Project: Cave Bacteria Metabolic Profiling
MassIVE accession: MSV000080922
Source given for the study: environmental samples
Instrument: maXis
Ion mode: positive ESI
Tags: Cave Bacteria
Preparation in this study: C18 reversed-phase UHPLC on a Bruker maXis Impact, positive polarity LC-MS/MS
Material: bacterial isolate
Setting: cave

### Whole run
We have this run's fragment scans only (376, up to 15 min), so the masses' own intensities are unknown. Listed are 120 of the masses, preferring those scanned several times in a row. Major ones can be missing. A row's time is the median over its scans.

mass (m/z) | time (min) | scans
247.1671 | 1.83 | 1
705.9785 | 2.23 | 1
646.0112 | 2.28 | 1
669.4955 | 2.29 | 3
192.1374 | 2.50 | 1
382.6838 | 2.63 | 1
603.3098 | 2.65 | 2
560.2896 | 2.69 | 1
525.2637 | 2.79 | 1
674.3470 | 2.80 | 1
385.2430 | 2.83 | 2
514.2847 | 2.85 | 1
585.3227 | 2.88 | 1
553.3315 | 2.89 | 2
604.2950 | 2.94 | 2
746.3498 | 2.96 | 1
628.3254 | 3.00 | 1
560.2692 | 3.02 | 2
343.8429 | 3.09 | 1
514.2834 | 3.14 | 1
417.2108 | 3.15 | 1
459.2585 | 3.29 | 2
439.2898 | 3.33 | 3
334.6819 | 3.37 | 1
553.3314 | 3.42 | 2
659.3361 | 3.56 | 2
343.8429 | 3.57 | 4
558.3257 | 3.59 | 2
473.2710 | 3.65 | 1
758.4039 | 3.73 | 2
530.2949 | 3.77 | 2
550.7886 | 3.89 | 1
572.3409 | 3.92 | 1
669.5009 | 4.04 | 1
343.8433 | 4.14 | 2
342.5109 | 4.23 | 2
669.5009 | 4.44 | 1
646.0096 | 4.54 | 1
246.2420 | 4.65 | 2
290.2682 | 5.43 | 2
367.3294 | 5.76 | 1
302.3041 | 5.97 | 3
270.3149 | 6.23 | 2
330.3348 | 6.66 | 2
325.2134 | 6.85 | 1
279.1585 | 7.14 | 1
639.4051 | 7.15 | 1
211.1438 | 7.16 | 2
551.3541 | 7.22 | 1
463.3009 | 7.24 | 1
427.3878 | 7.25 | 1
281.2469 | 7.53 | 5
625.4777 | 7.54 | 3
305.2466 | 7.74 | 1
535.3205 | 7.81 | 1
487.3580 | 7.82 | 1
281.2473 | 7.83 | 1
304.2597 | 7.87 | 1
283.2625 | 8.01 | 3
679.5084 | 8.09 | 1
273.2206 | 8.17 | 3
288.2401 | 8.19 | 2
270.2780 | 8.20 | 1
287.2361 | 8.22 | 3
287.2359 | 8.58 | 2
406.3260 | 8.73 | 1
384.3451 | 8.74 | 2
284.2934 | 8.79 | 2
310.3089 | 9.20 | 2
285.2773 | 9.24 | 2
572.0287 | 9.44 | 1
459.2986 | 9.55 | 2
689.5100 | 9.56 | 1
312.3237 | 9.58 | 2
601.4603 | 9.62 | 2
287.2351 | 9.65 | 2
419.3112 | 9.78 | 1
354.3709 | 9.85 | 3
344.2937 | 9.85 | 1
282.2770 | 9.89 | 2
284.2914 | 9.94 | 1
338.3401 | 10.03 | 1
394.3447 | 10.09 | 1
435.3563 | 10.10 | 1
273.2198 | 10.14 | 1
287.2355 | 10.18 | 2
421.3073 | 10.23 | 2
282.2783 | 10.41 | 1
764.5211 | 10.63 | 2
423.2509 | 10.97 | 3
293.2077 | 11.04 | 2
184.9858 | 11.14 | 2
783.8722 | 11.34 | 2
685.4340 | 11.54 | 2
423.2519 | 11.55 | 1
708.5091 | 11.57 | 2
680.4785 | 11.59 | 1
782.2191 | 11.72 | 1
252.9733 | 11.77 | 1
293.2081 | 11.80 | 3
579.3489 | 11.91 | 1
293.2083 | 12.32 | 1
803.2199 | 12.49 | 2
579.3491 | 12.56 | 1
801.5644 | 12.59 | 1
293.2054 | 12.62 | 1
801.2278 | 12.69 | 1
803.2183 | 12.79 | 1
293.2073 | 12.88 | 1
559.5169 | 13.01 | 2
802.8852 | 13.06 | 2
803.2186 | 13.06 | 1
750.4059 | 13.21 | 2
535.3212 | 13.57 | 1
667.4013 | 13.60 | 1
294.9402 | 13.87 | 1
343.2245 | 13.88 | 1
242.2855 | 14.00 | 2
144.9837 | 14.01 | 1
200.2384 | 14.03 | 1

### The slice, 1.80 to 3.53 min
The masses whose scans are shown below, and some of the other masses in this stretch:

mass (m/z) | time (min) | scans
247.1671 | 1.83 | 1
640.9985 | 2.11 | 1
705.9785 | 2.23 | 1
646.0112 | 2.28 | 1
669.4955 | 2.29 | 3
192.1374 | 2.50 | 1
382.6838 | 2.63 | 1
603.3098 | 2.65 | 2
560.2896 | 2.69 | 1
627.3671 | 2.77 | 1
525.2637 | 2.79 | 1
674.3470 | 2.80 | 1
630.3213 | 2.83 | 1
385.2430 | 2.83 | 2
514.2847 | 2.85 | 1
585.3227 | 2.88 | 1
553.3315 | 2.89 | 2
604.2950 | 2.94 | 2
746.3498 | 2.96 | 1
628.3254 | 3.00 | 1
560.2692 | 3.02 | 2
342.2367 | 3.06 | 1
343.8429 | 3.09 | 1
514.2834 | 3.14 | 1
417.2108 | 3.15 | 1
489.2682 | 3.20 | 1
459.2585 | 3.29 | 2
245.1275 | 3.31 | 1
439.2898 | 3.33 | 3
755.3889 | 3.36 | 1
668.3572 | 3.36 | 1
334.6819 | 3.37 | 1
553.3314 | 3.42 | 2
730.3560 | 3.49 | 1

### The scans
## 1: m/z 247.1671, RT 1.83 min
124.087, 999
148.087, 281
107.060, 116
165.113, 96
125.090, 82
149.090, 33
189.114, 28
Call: Best ion formula, uncertain: C12H19N6+. Estimated probability 0.74.
Peak assignments: 165.113: C8H13N4+ (loss of C4H6N2); 148.087: C8H10N3+ (loss of C4H9N3); 124.087: C6H10N3+; 107.060: C6H7N2+

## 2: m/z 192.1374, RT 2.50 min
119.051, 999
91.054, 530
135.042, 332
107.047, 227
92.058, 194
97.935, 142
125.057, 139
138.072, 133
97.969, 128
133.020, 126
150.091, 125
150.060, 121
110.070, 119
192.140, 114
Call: C12H18NO+; most likely C12H17NO as [M+H]+. No structure assigned.

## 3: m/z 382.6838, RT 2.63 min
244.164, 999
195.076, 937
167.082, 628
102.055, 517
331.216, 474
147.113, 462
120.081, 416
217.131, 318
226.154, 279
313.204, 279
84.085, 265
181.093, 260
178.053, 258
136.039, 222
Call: Low-mass fragments fit 102.055 C4H8NO2+. Formula: undetermined. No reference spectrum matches.

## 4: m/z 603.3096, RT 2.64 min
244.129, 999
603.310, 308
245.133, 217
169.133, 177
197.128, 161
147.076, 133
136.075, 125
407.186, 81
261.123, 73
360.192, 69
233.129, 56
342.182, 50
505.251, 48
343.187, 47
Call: Best ion formula, uncertain: C29H43N6O8+. A better scan would help confirm this. Estimated probability 0.73.
Peak assignments: 603.310: precursor; 342.182: C19H24N3O3+; 261.123: C14H17N2O3+; 244.129: C10H18N3O4+; 233.129: C13H17N2O2+; 197.128: C10H17N2O2+; 169.133: C9H17N2O+; 147.076: C5H11N2O3+; 136.075: C8H10NO+
Possible structures for C29H42N6O8 [M+H]+ (probability): CC(C)C(N)C(=O)N1CCCC1C(=O)NC(Cc1ccc(O)cc1)C(=O)N1CCCC1C(=O)NC(CCC(N)=O)C(=O)O (24%); CC(C)C(NC(=O)C1CCCN1)C(=O)NC(Cc1ccc(O)cc1)C(=O)NC(CCC(N)=O)C(=O)N1CCCC1C(=O)O (in silico) (3%); other (73%)

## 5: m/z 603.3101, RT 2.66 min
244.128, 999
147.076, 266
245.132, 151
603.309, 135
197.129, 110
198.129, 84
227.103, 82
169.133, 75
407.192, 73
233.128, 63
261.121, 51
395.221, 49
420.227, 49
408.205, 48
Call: Best ion formula, uncertain: C29H43N6O8+. A better scan would help confirm this. Estimated probability 0.71.
Peak assignments: 603.309: precursor; 233.128: C13H17N2O2+; 198.129: C14H16N+; 197.129: C10H17N2O2+; 169.133: C9H17N2O+; 147.076: C5H11N2O3+
Possible structures for C29H42N6O8 [M+H]+ (probability): CC(C)C(N)C(=O)N1CCCC1C(=O)NC(Cc1ccc(O)cc1)C(=O)N1CCCC1C(=O)NC(CCC(N)=O)C(=O)O (24%); CC(C)C(NC(=O)C1CCCN1)C(=O)NC(Cc1ccc(O)cc1)C(=O)NC(CCC(N)=O)C(=O)N1CCCC1C(=O)O (in silico) (3%); other (73%)

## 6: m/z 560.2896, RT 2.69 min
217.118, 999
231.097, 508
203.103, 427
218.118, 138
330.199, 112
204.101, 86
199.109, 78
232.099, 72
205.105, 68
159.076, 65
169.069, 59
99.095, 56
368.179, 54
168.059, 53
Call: C24H42N5O10+; most likely C24H41N5O10 as [M+H]+. No structure assigned. Estimated probability 0.88. Class: Polypeptides.
Peak assignments: 330.199: C10H28N5O7+; 231.097: C9H15N2O5+; 218.118: C13H16NO2+; 217.118: C9H17N2O4+; 204.101: C12H14NO2+; 203.103: C8H15N2O4+; 199.109: C9H15N2O3+; 159.076: C6H11N2O3+
Possible structures for C24H41N5O10 [M+H]+ (probability): CCC(C)C(NC(=O)C(CCC(=O)O)NC(=O)C(N)C(C)O)C(=O)N1CCCC1C(=O)NC(C(=O)O)C(C)O (in silico) (10%); CC(C)CC(NC(=O)C(CCC(=O)O)NC(=O)C(N)C(C)O)C(=O)N1CCCC1C(=O)NC(C(=O)O)C(C)O (in silico) (5%); other (85%)

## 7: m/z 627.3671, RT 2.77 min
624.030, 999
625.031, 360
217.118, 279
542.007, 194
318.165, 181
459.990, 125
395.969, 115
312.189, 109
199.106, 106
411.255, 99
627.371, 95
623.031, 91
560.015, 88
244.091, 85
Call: Best ion formula, uncertain: C29H51N6O9+. A better scan would help confirm this. Much of the strong signal is not assigned to this ion.

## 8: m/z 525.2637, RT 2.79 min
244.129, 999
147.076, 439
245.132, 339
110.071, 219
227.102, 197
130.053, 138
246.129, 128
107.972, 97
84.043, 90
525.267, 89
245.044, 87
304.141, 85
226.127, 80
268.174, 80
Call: C23H37N6O8+; most likely C23H36N6O8 as [M+H]+. No structure assigned. Estimated probability 0.81. Class: Polypeptides. A better scan would help confirm this.
Peak assignments: 525.267: precursor; 246.129: C18H16N+; 244.129: C10H18N3O4+; 226.127: C8H20NO6+; 147.076: C5H11N2O3+; 110.071: C5H8N3+; 84.043: C4H6NO+

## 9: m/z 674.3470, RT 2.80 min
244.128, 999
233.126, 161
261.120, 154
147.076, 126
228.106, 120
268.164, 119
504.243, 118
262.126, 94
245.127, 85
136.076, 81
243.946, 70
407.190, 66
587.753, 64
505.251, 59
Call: C30H49N7NaO9+; most likely C30H49N7O9 as [M+Na]+. No structure assigned. Estimated probability 0.86. Class: Polypeptides. This ion alone may not settle the call.
Peak assignments: 136.076: C8H10NO+

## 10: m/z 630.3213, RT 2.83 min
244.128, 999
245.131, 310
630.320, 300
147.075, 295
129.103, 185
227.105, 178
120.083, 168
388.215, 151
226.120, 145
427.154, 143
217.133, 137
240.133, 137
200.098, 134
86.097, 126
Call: C30H44N7O8+; most likely C30H43N7O8 as [M+H]+. No structure assigned. A better scan would help confirm this. Estimated probability 0.73.
Peak assignments: 630.320: precursor; 226.120: C10H16N3O3+; 217.133: C13H17N2O+; 129.103: C6H13N2O+; 86.097: C5H12N+
Possible structures for C30H43N7O8 [M+H]+ (probability): NCCCCC(NC(=O)C1CCC(=O)N1)C(=O)NC(Cc1ccccc1)C(=O)N1CCCC1C(=O)NC(CCC(N)=O)C(=O)O (in silico) (15%); other (85%)

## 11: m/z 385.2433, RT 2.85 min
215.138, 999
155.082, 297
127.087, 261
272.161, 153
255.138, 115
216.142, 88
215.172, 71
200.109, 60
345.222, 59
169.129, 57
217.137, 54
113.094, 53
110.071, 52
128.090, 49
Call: C18H33N4O5+; most likely C18H32N4O5 as [M+H]+. No structure assigned. Estimated probability 0.93. Class: Polypeptides. A better scan would help confirm this.
Peak assignments: 272.161: C12H22N3O4+; 215.138: C10H19N2O3+; 200.109: C13H14NO+; 155.082: C7H11N2O2+; 127.087: C6H11N2O+; 110.071: C5H8N3+
Possible structures for C18H32N4O5 [M+H]+ (probability): CC(C)CC(N)C(=O)NCC(=O)N1CCCC1C(=O)NC(C(=O)O)C(C)C (in silico) (9%); CCC(C)C(N)C(=O)NCC(=O)N1CCCC1C(=O)NC(C(=O)O)C(C)C (in silico) (7%); other (84%)

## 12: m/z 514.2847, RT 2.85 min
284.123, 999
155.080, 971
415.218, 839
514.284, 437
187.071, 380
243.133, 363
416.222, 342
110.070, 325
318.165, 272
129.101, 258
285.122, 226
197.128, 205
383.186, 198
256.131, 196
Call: C23H40N5O8+; most likely C23H39N5O8 as [M+H]+. No structure assigned. A better scan would help confirm this. Estimated probability 0.89.
Peak assignments: 514.284: precursor; 415.218: C18H31N4O7+ (loss of C5H9NO); 285.122: C11H17N4O5+; 197.128: C10H17N2O2+; 187.071: C7H11N2O4+; 129.101: C6H13N2O+; 110.070: C5H8N3+

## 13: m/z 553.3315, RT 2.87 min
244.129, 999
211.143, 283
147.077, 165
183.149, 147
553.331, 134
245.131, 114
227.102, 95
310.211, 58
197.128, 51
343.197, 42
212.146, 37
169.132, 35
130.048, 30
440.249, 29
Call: [M+H]+ of C26H44N6O7; a weak lead is CC(C)CC(N)C(=O)N1CCCC1C(=O)NC(C(=O)N1CCCC1C(=O)NC(CCC(N)=O)C(=O)O)C(C)C or something close to it. Estimated probability 0.54.
Peak assignments: 553.331: precursor; 244.129: C10H18N3O4+; 211.143: C11H19N2O2+; 197.128: C10H17N2O2+; 183.149: C10H19N2O+; 147.077: C5H11N2O3+

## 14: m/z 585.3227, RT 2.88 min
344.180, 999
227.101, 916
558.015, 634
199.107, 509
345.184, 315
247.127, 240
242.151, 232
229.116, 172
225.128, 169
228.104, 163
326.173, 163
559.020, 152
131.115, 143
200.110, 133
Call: C26H45N6O9+; most likely C26H44N6O9 as [M+H]+. No structure assigned. Estimated probability 0.92. Class: Carboxylic acids and derivatives. A better scan would help confirm this.
Peak assignments: 326.173: C15H24N3O5+; 247.127: C10H19N2O5+; 225.128: C16H17O+; 199.107: C9H15N2O3+

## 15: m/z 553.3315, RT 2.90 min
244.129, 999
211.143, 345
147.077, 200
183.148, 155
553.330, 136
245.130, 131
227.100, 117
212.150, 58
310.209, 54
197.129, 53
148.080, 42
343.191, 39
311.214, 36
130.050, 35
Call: [M+H]+ of C26H44N6O7; a weak lead is CC(C)CC(N)C(=O)N1CCCC1C(=O)NC(C(=O)N1CCCC1C(=O)NC(CCC(N)=O)C(=O)O)C(C)C or something close to it. Estimated probability 0.52.
Peak assignments: 553.330: precursor; 310.209: C11H28N5O5+; 244.129: C10H18N3O4+; 211.143: C11H19N2O2+; 197.129: C10H17N2O2+; 183.148: C10H19N2O+; 147.077: C5H11N2O3+

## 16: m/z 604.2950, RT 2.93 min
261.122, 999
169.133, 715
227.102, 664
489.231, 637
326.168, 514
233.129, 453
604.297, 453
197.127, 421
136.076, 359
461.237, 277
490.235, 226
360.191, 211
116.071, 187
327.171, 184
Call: [M+H]+ of C29H41N5O9; probably beta-casochemotide-1, CC(C)C(NC(=O)C1CCCN1C(=O)C(N)Cc1ccc(O)cc1)C(=O)NC(CCC(=O)O)C(=O)N1CCCC1C(=O)O or a near isomer. Estimated probability 0.73. Class: Polypeptides.
Peak assignments: 604.297: precursor; 489.231: C24H33N4O7+; 461.237: C23H33N4O6+; 233.129: C13H17N2O2+; 227.102: C10H15N2O4+; 197.127: C10H17N2O2+; 169.133: C9H17N2O+; 136.076: C8H10NO+; 116.071: C5H10NO2+

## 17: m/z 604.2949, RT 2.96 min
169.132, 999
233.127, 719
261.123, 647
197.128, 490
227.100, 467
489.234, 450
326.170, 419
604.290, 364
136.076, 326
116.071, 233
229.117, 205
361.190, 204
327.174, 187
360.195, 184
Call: [M+H]+ of C29H41N5O9; probably beta-casochemotide-1, CC(C)C(NC(=O)C1CCCN1C(=O)C(N)Cc1ccc(O)cc1)C(=O)NC(CCC(=O)O)C(=O)N1CCCC1C(=O)O or a near isomer. Estimated probability 0.75. Class: Polypeptides.
Peak assignments: 489.234: C24H33N4O7+; 261.123: C14H17N2O3+; 197.128: C10H17N2O2+; 136.076: C8H10NO+; 116.071: C5H10NO2+

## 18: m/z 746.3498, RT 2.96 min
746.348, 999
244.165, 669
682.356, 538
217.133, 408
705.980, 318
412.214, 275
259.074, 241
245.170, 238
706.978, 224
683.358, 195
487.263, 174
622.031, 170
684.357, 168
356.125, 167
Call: C35H52N7O9S+; most likely C35H51N7O9S as [M+H]+. No structure assigned. A better scan would help confirm this. Estimated probability 0.71.
Peak assignments: 746.348: precursor; 244.165: C11H22N3O3+; 217.133: C13H17N2O+
Possible structures for C35H51N7O9S [M+H]+ (probability): CS(=O)CCC(NC(=O)C1CCC(=O)N1)C(=O)N1CCCC1C(=O)NC(Cc1ccccc1)C(=O)N1CCCC1C(=O)NC(CCCCN)C(=O)O (in silico) (15%); other (85%)

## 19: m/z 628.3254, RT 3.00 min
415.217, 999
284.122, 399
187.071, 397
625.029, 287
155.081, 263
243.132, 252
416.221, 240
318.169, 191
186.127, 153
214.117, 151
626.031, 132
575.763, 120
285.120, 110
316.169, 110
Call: C27H46N7O10+; most likely C27H45N7O10 as [M+H]+. No structure assigned. A better scan would help confirm this. Estimated probability 0.90.
Peak assignments: 186.127: C13H16N+; 155.081: C7H11N2O2+

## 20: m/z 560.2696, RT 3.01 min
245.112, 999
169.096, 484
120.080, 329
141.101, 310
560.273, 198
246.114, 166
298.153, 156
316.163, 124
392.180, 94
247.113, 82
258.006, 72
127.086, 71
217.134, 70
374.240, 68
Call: [M+H]+ of C27H37N5O8; probably CC(N)C(=O)N1CCCC1C(=O)NC(Cc1ccccc1)C(=O)N1CCCC1C(=O)NC(CCC(=O)O)C(=O)O or a near isomer. Estimated probability 0.73.
Peak assignments: 560.273: precursor; 247.113: C18H15O+; 245.112: C10H17N2O5+; 217.134: C13H17N2O+; 141.101: C7H13N2O+; 127.086: C6H11N2O+; 120.080: C8H10N+

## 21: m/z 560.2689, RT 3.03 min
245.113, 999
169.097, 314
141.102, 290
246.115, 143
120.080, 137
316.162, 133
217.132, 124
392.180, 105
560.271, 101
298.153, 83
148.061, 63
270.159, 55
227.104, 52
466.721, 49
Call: [M+H]+ of C27H37N5O8; probably CC(N)C(=O)N1CCCC1C(=O)NC(Cc1ccccc1)C(=O)N1CCCC1C(=O)NC(CCC(=O)O)C(=O)O or a near isomer. Estimated probability 0.75.
Peak assignments: 560.271: precursor; 316.162: C12H22N5O5+; 245.113: C10H17N2O5+; 227.104: C10H15N2O4+; 169.097: C8H13N2O2+; 141.102: C7H13N2O+; 120.080: C8H10N+

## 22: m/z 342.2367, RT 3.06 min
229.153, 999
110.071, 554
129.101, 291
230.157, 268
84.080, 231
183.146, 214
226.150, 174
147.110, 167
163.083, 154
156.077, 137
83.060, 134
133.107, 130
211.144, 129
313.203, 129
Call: [M+H]+ of C17H31N3O4; a weak lead is diprotin A, CCC(C)C(N)C(=O)N1CCCC1C(=O)NC(C(=O)O)C(C)CC or something close to it. A better scan would help confirm this. Estimated probability 0.67.
Peak assignments: 229.153: C11H21N2O3+; 211.144: C11H19N2O2+; 156.077: C6H10N3O2+; 129.101: C6H13N2O+; 110.071: C5H8N3+; 84.080: C5H10N+; 83.060: C4H7N2+
Possible structures for C17H31N3O4 [M+H]+ (probability): diprotin A, CCC(C)C(N)C(=O)N1CCCC1C(=O)NC(C(=O)O)C(C)CC (16%); other (84%)

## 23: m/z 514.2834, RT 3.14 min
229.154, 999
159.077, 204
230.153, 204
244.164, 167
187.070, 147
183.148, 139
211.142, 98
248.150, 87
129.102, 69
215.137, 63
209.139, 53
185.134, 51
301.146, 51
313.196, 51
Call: C23H40N5O8+; most likely C23H39N5O8 as [M+H]+. No structure assigned. A better scan would help confirm this. Estimated probability 0.89.
Peak assignments: 313.196: C12H29N2O7+; 244.164: C11H22N3O3+; 230.153: C15H20NO+; 229.154: C11H21N2O3+; 211.142: C6H19N4O4+; 185.134: C14H17+; 183.148: C10H19N2O+; 159.077: C6H11N2O3+; 129.102: C6H13N2O+

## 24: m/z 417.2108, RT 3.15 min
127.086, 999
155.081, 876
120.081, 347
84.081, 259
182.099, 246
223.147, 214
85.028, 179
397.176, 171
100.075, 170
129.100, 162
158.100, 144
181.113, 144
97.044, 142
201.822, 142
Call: C21H29N4O5+; most likely C21H28N4O5 as [M+H]+. No structure assigned. Estimated probability 0.84. Class: Polypeptides. A better scan would help confirm this.
Peak assignments: 155.081: C7H11N2O2+; 127.086: C6H11N2O+; 120.081: C8H10N+; 100.075: C5H10NO+; 85.028: C4H5O2+; 84.081: C5H10N+
Possible structures for C21H28N4O5 [M+H]+ (probability): NCC(=O)N1CCCC1C(=O)NC(Cc1ccccc1)C(=O)N1CCCC1C(=O)O (in silico) (17%); other (83%)

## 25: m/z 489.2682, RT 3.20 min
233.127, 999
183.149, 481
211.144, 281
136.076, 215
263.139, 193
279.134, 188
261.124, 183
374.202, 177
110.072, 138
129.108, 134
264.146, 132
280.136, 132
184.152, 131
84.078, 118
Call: [M+H]+ of C25H36N4O6; a weak lead is CC(C)CC(N)C(=O)N1CCCC1C(=O)NC(Cc1ccc(O)cc1)C(=O)N1CCCC1C(=O)O or something close to it. Estimated probability 0.52. Class: Polypeptides. A better scan would help confirm this.
Peak assignments: 280.136: C18H18NO2+; 279.134: C14H19N2O4+; 264.146: C11H22NO6+; 263.139: C14H19N2O3+; 261.124: C14H17N2O3+; 233.127: C13H17N2O2+; 211.144: C11H19N2O2+; 183.149: C10H19N2O+; 136.076: C8H10NO+; 110.072: C5H8N3+
Possible structures for C25H36N4O6 [M+H]+ (probability): CC(C)CC(N)C(=O)N1CCCC1C(=O)NC(Cc1ccc(O)cc1)C(=O)N1CCCC1C(=O)O (27%); CCC(C)C(N)C(=O)N1CCCC1C(=O)NC(Cc1ccc(O)cc1)C(=O)N1CCCC1C(=O)O (in silico) (4%); other (69%)

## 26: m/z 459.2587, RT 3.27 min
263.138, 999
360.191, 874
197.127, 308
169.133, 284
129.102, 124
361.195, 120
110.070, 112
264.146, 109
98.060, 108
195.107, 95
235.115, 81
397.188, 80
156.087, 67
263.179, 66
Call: C24H35N4O5+; most likely C24H34N4O5 as [M+H]+. No structure assigned. Estimated probability 0.93. Class: Polypeptides. A better scan would help confirm this.
Peak assignments: 397.188: C21H25N4O4+; 360.191: C19H26N3O4+ (loss of C5H9NO); 263.179: C20H23+; 195.107: C5H15N4O4+; 169.133: C9H17N2O+; 129.102: C6H13N2O+; 110.070: C5H8N3+; 98.060: C5H8NO+
Possible structures for C24H34N4O5 [M+H]+ (probability): CC(C)C(N)C(=O)N1CCCC1C(=O)N1CCCC1C(=O)NC(Cc1ccccc1)C(=O)O (in silico) (21%); other (79%)

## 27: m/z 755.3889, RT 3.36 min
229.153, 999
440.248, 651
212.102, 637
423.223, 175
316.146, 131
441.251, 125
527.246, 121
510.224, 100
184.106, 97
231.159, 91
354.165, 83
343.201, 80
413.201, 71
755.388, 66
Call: C33H55N8O12+; most likely C33H54N8O12 as [M+H]+. No structure assigned. Estimated probability 0.85.
Peak assignments: 755.388: precursor; 212.102: C9H14N3O3+

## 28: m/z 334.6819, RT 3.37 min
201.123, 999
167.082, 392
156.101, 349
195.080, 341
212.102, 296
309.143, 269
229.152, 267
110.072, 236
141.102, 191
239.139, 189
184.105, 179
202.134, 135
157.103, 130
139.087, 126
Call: Formula: undetermined. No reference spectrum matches.

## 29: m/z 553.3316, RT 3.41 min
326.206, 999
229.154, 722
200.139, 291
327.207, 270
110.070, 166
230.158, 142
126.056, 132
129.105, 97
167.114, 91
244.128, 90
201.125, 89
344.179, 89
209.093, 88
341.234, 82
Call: [M+H]+ of C26H44N6O7; a weak lead is CCC(C)C(NC(=O)C(N)CC(N)=O)C(=O)N1CCCC1C(=O)N1CCCC1C(=O)NC(CC(C)C)C(=O)O or something close to it. Estimated probability 0.52. Class: Polypeptides. A better scan would help confirm this.
Peak assignments: 344.179: C15H26N3O6+; 229.154: C11H21N2O3+; 209.093: C10H13N2O3+; 201.125: C9H17N2O3+; 200.139: C9H18N3O2+; 167.114: C4H15N4O3+; 126.056: C6H8NO2+; 110.070: C5H8N3+

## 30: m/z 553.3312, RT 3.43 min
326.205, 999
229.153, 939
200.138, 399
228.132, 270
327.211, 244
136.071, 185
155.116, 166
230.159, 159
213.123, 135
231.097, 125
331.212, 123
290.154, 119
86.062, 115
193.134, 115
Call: [M+H]+ of C26H44N6O7; a weak lead is CCC(C)C(NC(=O)C(N)CC(N)=O)C(=O)N1CCCC1C(=O)N1CCCC1C(=O)NC(CC(C)C)C(=O)O or something close to it. Estimated probability 0.52. Class: Polypeptides. A better scan would help confirm this.
Peak assignments: 290.154: C20H20NO+; 230.159: C9H20N5O2+; 229.153: C11H21N2O3+; 213.123: C10H17N2O3+; 193.134: C11H17N2O+; 136.071: C3H10N3O3+; 86.062: C4H8NO+
Possible structures for C26H44N6O7 [M+H]+ (probability): CCC(C)C(NC(=O)C(N)CC(N)=O)C(=O)N1CCCC1C(=O)N1CCCC1C(=O)NC(CC(C)C)C(=O)O (28%); CCC(C)C(NC(=O)C1CCCN1C(=O)C1CCCN1C(=O)C(NC(=O)C(N)CC(N)=O)C(C)CC)C(=O)O (in silico) (8%); other (64%)

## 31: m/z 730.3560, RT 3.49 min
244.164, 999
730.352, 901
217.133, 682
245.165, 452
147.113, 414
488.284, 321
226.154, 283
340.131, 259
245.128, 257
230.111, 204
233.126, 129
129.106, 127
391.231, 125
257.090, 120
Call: C35H52N7O8S+; most likely C35H51N7O8S as [M+H]+. No structure assigned. Estimated probability 0.88. Class: Carboxylic acids and derivatives. A better scan would help confirm this.
Peak assignments: 730.352: precursor; 245.128: C14H17N2O2+; 244.164: C11H22N3O3+; 233.126: C8H17N4O4+; 226.154: C11H20N3O2+; 217.133: C13H17N2O+; 147.113: C6H15N2O2+

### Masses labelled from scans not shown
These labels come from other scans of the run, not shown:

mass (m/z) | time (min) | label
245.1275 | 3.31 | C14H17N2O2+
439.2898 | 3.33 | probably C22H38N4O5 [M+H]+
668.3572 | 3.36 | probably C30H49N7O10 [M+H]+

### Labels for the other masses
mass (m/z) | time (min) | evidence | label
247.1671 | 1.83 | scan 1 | tentatively C12H19N6+
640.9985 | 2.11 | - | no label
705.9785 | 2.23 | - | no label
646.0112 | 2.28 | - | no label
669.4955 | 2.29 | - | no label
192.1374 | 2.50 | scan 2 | probably C12H17NO [M+H]+
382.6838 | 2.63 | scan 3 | no label
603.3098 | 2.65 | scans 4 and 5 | tentatively C29H43N6O8+
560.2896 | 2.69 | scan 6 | probably C24H41N5O10 [M+H]+
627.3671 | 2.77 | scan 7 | tentatively C29H51N6O9+ (the spectrum may be mixed)
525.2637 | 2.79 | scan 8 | probably C23H36N6O8 [M+H]+
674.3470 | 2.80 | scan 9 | probably C30H49N7O9 [M+Na]+
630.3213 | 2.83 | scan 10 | probably C30H43N7O8 [M+H]+
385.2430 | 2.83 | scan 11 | probably C18H32N4O5 [M+H]+
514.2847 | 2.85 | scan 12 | probably C23H39N5O8 [M+H]+
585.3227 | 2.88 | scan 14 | probably C26H44N6O9 [M+H]+
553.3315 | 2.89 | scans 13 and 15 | tentatively CC(C)CC(N)C(=O)N1CCCC1C(=O)NC(C(=O)N1CCCC1C(=O)NC(CCC(N)=O)C(=O)O)C(C)C or an isomer, C26H44N6O7 [M+H]+
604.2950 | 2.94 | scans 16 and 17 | likely beta-casochemotide-1 or an isomer, C29H41N5O9 [M+H]+
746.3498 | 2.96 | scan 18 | probably C35H51N7O9S [M+H]+
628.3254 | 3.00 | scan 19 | probably C27H45N7O10 [M+H]+
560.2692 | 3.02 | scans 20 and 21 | likely CC(N)C(=O)N1CCCC1C(=O)NC(Cc1ccccc1)C(=O)N1CCCC1C(=O)NC(CCC(=O)O)C(=O)O or an isomer, C27H37N5O8 [M+H]+
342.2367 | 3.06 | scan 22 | tentatively diprotin A or an isomer, C17H31N3O4 [M+H]+
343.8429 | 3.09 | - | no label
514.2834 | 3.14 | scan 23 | probably C23H39N5O8 [M+H]+
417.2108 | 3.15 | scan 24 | probably C21H28N4O5 [M+H]+
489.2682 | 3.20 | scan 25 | tentatively CC(C)CC(N)C(=O)N1CCCC1C(=O)NC(Cc1ccc(O)cc1)C(=O)N1CCCC1C(=O)O or an isomer, C25H36N4O6 [M+H]+
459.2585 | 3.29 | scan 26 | probably C24H34N4O5 [M+H]+
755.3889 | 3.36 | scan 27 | probably C33H54N8O12 [M+H]+
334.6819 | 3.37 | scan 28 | no label
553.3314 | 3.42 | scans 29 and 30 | tentatively CCC(C)C(NC(=O)C(N)CC(N)=O)C(=O)N1CCCC1C(=O)N1CCCC1C(=O)NC(CC(C)C)C(=O)O or an isomer, C26H44N6O7 [M+H]+
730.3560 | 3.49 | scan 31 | probably C35H51N7O8S [M+H]+